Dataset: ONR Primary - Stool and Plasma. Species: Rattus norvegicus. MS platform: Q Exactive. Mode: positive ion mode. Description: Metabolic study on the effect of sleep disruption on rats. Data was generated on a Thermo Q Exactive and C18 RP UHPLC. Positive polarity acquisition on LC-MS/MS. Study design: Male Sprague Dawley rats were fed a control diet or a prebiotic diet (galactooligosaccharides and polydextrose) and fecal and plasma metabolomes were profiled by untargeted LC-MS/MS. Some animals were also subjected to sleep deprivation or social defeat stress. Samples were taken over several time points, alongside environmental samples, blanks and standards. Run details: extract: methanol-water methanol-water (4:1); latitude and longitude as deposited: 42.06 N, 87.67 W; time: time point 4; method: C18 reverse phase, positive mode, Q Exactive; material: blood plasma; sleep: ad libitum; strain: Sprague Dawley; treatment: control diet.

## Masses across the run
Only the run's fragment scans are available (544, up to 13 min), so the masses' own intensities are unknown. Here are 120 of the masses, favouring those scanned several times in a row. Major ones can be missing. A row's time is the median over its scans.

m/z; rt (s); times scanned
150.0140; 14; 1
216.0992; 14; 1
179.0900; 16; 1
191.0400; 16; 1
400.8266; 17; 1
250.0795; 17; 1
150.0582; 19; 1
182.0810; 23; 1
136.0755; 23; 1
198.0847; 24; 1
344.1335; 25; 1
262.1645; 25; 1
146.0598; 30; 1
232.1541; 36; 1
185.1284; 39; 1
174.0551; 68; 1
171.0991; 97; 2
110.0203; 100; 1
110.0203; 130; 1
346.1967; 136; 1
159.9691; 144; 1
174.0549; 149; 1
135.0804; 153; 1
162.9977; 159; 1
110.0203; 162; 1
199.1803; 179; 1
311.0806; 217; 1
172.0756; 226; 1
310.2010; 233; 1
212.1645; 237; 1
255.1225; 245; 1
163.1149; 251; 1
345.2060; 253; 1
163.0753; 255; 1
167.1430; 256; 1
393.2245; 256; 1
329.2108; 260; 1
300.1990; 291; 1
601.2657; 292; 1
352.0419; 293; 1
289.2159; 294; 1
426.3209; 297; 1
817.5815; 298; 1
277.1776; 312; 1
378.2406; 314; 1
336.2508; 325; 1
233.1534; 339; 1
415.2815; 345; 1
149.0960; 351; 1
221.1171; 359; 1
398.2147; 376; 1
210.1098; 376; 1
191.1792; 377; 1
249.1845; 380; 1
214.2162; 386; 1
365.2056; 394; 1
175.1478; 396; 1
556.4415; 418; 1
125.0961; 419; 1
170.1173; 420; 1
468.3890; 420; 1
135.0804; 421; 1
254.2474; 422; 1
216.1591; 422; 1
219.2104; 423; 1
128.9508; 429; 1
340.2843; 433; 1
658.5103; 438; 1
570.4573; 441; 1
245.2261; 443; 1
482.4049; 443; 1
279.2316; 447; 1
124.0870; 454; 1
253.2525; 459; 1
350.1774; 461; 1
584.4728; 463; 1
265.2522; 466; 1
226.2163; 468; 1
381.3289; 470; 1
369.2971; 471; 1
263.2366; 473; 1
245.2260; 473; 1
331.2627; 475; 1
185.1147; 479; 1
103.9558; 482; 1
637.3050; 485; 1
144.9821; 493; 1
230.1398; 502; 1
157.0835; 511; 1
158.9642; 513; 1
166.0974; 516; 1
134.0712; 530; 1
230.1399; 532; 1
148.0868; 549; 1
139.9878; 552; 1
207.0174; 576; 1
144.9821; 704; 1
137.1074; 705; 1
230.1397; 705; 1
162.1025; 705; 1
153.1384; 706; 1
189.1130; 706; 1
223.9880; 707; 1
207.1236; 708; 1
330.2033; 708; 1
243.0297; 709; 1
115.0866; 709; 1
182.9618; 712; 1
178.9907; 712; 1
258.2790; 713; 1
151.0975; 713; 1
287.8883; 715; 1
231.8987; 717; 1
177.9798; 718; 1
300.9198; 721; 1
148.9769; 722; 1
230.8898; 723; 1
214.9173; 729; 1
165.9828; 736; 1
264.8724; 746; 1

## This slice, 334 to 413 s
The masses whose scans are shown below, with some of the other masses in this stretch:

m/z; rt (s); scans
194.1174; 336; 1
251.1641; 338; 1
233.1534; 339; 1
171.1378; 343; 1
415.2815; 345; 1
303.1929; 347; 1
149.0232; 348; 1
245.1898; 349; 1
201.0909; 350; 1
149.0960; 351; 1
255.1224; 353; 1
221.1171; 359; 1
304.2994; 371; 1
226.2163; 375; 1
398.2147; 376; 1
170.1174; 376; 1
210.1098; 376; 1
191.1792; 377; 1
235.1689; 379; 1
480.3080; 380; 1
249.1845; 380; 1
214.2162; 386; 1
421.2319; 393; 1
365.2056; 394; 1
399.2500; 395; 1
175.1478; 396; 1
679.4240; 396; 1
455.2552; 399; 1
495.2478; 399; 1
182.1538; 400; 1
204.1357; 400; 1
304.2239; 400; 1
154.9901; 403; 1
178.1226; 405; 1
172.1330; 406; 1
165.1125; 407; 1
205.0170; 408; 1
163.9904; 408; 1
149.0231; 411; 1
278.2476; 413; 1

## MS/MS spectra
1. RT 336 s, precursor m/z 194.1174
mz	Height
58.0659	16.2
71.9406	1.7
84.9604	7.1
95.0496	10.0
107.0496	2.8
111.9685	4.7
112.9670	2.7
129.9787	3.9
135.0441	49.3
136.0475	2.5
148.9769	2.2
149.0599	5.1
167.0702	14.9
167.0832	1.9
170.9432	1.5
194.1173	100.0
Ion formula C11H16NO2+; adduct and structure open. Estimated probability 0.97.
Assigned peaks: 194.1173 C11H16NO2+ precursor; 149.0599 C9H9O2+ (C2H7N lost); 135.0441 C8H7O2+ (C3H9N lost); 107.0496 C7H7O+ (C4H9NO lost); 95.0496 C6H7O+ (C5H9NO lost); 58.0659 C3H8N+

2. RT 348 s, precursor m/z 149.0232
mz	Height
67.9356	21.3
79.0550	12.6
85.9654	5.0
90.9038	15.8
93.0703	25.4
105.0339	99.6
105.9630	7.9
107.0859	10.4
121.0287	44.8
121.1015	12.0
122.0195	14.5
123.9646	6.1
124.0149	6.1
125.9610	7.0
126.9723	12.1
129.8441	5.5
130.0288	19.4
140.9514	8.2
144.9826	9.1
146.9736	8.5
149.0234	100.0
Ion formula C8H5O3+; adduct and structure open. Estimated probability 0.99.
Assigned peaks: 149.0234 C8H5O3+ precursor; 121.0287 C7H5O2+ (CO lost); 105.0339 C7H5O+ (CO2 lost)

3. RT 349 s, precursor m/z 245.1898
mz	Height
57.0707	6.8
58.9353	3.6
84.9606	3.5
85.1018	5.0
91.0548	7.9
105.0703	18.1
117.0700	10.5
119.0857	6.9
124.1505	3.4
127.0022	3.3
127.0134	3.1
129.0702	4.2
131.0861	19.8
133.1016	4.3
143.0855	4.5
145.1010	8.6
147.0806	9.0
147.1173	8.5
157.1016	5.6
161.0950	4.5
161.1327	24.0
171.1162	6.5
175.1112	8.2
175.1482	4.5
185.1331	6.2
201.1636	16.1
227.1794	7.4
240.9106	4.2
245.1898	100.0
Ion formula C17H25O+; adduct and structure open. Estimated probability 1.00.
Possible structures for C17H26O2 [M+H-H2O]+ (probability): 5-(4-hexylphenyl)pentanoic acid, CCCCCCc1ccc(CCCCC(=O)O)cc1: 6%; 6-(4-pentylphenyl)hexanoic acid, CCCCCc1ccc(CCCCCC(=O)O)cc1: 5%; none of these: 89%
Assigned peaks: 245.1898 C17H25O+ precursor; 227.1794 C17H23+ (H2O lost); 201.1636 C15H21+ (C2H4O lost); 185.1331 C14H17+ (C3H8O lost); 175.1482 C13H19+ (C4H6O lost); 175.1112 C12H15O+ (C5H10 lost); 171.1162 C13H15+ (C4H10O lost); 161.1327 C12H17+ (C5H8O lost); 157.1016 C12H13+ (C5H12O lost); 147.1173 C11H15+ (C6H10O lost); 147.0806 C10H11O+ (C7H14 lost); 145.1010 C11H13+; 143.0855 C11H11+; 133.1016 C10H13+; 131.0861 C10H11+; 129.0702 C10H9+; 119.0857 C9H11+; 117.0700 C9H9+; 105.0703 C8H9+; 91.0548 C7H7+; 85.1018 C6H13+; 57.0707 C4H9+

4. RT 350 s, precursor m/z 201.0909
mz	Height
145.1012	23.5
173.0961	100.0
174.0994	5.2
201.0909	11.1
Ion formula C13H13O2+; adduct and structure open. Estimated probability 0.99.
Assigned peaks: 201.0909 C13H13O2+ precursor; 173.0961 C12H13O+ (CO lost); 145.1012 C11H13+ (C2O2 lost)

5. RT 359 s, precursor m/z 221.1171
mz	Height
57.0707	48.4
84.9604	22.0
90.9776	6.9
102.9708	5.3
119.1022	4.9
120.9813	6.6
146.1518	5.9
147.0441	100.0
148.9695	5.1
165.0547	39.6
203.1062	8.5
Likely formula C13H16O3 ([M+H]+, ion C13H17O3+). Estimated probability 0.98. Likely class: Cinnamic acids and derivatives.
Possible structures for C13H16O3 [M+H]+ (probability): 3-(3-tert-butyl-4-hydroxyphenyl)prop-2-enoic acid, CC(C)(C)c1cc(C=CC(=O)O)ccc1O: 47%; 3-(4-butoxyphenyl)prop-2-enoic acid, CCCCOc1ccc(C=CC(=O)O)cc1: 6%; 3-(5-tert-butyl-2-hydroxyphenyl)prop-2-enoic acid, CC(C)(C)c1ccc(O)c(C=CC(=O)O)c1: 5%; 3-[4-(2-methylpropoxy)phenyl]prop-2-enoic acid, CC(C)COc1ccc(C=CC(=O)O)cc1: 4%; none of these: 38%
Assigned peaks: 203.1062 C13H15O2+ (H2O lost); 165.0547 C9H9O3+ (C4H8 lost); 147.0441 C9H7O2+ (C4H10O lost); 57.0707 C4H9+

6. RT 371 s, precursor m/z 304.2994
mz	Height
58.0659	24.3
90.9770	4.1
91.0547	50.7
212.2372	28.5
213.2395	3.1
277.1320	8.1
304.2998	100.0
Benzododecinium, CCCCCCCCCCCC[N+](C)(C)Cc1ccccc1 or a close isomer (C21H38N, [M]+). Estimated probability 0.96. Likely class: Benzene and substituted derivatives.
Assigned peaks: 304.2998 C21H38N+ precursor; 212.2372 C14H30N+ (C7H8 lost); 91.0547 C7H7+; 58.0659 C3H8N+

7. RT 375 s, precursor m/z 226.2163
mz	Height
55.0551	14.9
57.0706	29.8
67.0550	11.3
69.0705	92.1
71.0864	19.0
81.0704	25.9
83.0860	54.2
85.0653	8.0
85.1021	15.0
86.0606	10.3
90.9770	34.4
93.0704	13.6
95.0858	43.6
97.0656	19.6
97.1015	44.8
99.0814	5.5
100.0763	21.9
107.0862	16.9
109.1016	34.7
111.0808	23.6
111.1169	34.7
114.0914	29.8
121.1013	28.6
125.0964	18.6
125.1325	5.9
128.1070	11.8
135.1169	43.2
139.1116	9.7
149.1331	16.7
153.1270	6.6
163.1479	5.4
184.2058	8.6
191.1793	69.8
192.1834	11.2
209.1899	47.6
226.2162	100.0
Ion formula C14H28NO+; adduct and structure open. Estimated probability 1.00. Likely class: Fatty Acyls.
Assigned peaks: 226.2162 C14H28NO+ precursor; 209.1899 C14H25O+ (NH3 lost); 191.1793 C14H23+ (H2O + NH3 lost); 184.2058 C12H26N+ (C2H2O lost); 163.1479 C12H19+; 153.1270 C10H17O+ (C4H11N lost); 149.1331 C11H17+; 139.1116 C9H15O+ (C5H13N lost); 128.1070 C7H14NO+ (C7H14 lost); 125.1325 C9H17+; 125.0964 C8H13O+; 121.1013 C9H13+; 114.0914 C6H12NO+; 111.1169 C8H15+; 111.0808 C7H11O+; 109.1016 C8H13+; 107.0862 C8H11+; 100.0763 C5H10NO+; 99.0814 C6H11O+; 97.1015 C7H13+; 97.0656 C6H9O+; 95.0858 C7H11+; 93.0704 C7H9+; 86.0606 C4H8NO+; 85.1021 C6H13+; 85.0653 C5H9O+; 83.0860 C6H11+; 81.0704 C6H9+; 71.0864 C5H11+; 69.0705 C5H9+; 67.0550 C5H7+; 57.0706 C4H9+; 55.0551 C4H7+

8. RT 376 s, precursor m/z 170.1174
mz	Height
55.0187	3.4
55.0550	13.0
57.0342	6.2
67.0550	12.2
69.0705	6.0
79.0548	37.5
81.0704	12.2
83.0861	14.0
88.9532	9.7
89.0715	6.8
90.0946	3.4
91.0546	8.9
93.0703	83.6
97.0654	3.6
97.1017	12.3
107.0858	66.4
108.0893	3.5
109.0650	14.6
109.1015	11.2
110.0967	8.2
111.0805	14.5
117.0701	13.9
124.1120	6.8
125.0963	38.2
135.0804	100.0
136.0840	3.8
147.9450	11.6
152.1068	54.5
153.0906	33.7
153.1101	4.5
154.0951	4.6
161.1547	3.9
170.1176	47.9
Ion formula C9H16NO2+; adduct and structure open. Estimated probability 1.00.
Assigned peaks: 170.1176 C9H16NO2+ precursor; 153.0906 C9H13O2+ (NH3 lost); 152.1068 C9H14NO+ (H2O lost); 135.0804 C9H11O+ (H2O + NH3 lost); 125.0963 C8H13O+ (CH3NO lost); 124.1120 C8H14N+ (CH2O2 lost); 117.0701 C9H9+ (2 H2O + NH3 lost); 111.0805 C7H11O+ (C2H5NO lost); 110.0967 C7H12N+ (C2H4O2 lost); 109.1015 C8H13+ (CH3NO2 lost); 109.0650 C7H9O+ (C2H7NO lost); 107.0858 C8H11+ (CH5NO2 lost); 97.1017 C7H13+ (C2H3NO2 lost); 93.0703 C7H9+ (C2H7NO2 lost); 91.0546 C7H7+; 83.0861 C6H11+ (C3H5NO2 lost); 81.0704 C6H9+ (C3H7NO2 lost); 79.0548 C6H7+ (C3H9NO2 lost); 69.0705 C5H9+; 67.0550 C5H7+; 57.0342 C3H5O+; 55.0550 C4H7+

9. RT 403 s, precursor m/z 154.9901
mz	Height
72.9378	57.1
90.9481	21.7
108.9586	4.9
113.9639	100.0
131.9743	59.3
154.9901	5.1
Reads as inorganic or metal-containing ion. Estimated probability 0.80.

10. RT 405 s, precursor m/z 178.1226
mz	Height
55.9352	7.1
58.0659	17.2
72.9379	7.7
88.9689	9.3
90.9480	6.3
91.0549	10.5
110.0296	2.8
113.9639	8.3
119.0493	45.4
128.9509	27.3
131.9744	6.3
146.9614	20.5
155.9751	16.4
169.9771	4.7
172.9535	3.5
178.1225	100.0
Ion formula C11H16NO+; adduct and structure open.

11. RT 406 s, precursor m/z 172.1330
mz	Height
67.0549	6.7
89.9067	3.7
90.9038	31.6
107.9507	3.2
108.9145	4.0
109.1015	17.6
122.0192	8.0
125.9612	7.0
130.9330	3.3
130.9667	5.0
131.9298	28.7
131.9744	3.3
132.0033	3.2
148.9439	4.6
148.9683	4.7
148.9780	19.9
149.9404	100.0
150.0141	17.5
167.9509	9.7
Best ion formula, uncertain: C9H18NO2+. Much of the strong signal is not assigned to this ion.

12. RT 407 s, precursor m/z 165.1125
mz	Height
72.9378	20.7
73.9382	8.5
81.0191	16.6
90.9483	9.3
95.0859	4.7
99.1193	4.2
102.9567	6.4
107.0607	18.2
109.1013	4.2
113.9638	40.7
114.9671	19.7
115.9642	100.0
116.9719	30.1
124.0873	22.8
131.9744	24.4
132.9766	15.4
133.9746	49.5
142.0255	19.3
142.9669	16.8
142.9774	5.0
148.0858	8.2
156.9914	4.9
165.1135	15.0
Small ions: 124.0873 C6H10N3+, 107.0607 C6H7N2+. Formula: undetermined. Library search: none.

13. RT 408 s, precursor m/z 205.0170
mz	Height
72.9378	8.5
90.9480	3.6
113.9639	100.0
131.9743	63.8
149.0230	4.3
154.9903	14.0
Reads as inorganic or metal-containing ion. Estimated probability 0.80.

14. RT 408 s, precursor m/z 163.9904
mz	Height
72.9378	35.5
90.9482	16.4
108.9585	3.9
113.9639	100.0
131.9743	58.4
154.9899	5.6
Reads as inorganic or metal-containing ion. Estimated probability 0.80.

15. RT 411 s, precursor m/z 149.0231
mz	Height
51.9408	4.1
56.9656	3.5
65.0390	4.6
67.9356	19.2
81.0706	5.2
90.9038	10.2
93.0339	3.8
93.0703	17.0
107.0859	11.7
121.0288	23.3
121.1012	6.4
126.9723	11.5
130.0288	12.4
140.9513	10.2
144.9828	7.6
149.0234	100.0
Best ion formula, uncertain: C8H5O3+.

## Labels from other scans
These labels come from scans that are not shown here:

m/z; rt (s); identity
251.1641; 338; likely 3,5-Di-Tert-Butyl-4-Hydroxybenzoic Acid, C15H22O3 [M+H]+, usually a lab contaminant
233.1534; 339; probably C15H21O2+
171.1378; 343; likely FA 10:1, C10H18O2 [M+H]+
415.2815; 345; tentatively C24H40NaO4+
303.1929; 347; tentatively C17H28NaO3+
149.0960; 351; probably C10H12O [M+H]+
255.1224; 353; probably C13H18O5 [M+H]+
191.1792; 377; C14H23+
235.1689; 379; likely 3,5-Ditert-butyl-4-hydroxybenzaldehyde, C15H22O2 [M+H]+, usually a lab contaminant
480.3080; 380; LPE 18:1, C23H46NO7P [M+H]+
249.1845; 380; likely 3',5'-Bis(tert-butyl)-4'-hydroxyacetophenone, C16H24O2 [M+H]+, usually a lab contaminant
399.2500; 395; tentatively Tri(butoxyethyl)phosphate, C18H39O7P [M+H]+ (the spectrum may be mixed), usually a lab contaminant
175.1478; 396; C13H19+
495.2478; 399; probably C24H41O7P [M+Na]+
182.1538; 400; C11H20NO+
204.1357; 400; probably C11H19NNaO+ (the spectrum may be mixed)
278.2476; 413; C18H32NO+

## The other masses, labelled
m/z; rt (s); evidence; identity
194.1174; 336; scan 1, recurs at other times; C11H16NO2+ (perhaps background, or a peak's tail)
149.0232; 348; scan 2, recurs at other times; C8H5O3+ (perhaps background, or a peak's tail)
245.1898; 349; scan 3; C17H25O+
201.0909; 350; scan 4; C13H13O2+
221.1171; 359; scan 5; probably C13H16O3 [M+H]+
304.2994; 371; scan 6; Benzododecinium or an isomer, C21H38N [M]+, usually a lab contaminant
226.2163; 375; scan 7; C14H28NO+
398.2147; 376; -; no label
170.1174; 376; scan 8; C9H16NO2+
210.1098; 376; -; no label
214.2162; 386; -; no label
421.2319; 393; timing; probably [M+Na]+ of the molecule that gives 399.2500 (tentatively Tri(butoxyethyl)phosphate), usually a lab contaminant
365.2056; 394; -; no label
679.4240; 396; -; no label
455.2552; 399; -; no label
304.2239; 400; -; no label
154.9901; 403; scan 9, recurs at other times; probably an inorganic or metal-containing ion (perhaps background, or a peak's tail)
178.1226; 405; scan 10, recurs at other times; probably C11H16NO+ (perhaps background, or a peak's tail)
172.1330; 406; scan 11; tentatively C9H18NO2+ (the spectrum may be mixed)
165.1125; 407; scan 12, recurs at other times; no label (perhaps background, or a peak's tail)
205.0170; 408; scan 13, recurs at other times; probably an inorganic or metal-containing ion (perhaps background, or a peak's tail)
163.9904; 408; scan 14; probably an inorganic or metal-containing ion
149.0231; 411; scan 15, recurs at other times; tentatively C8H5O3+ (perhaps background, or a peak's tail)

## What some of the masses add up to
- At 395 s, 2 masses probably come from one molecule, tentatively Tri(butoxyethyl)phosphate (C18H39O7P), usually a lab contaminant: 399.2500 [M+H]+ and 421.2319 [M+Na]+.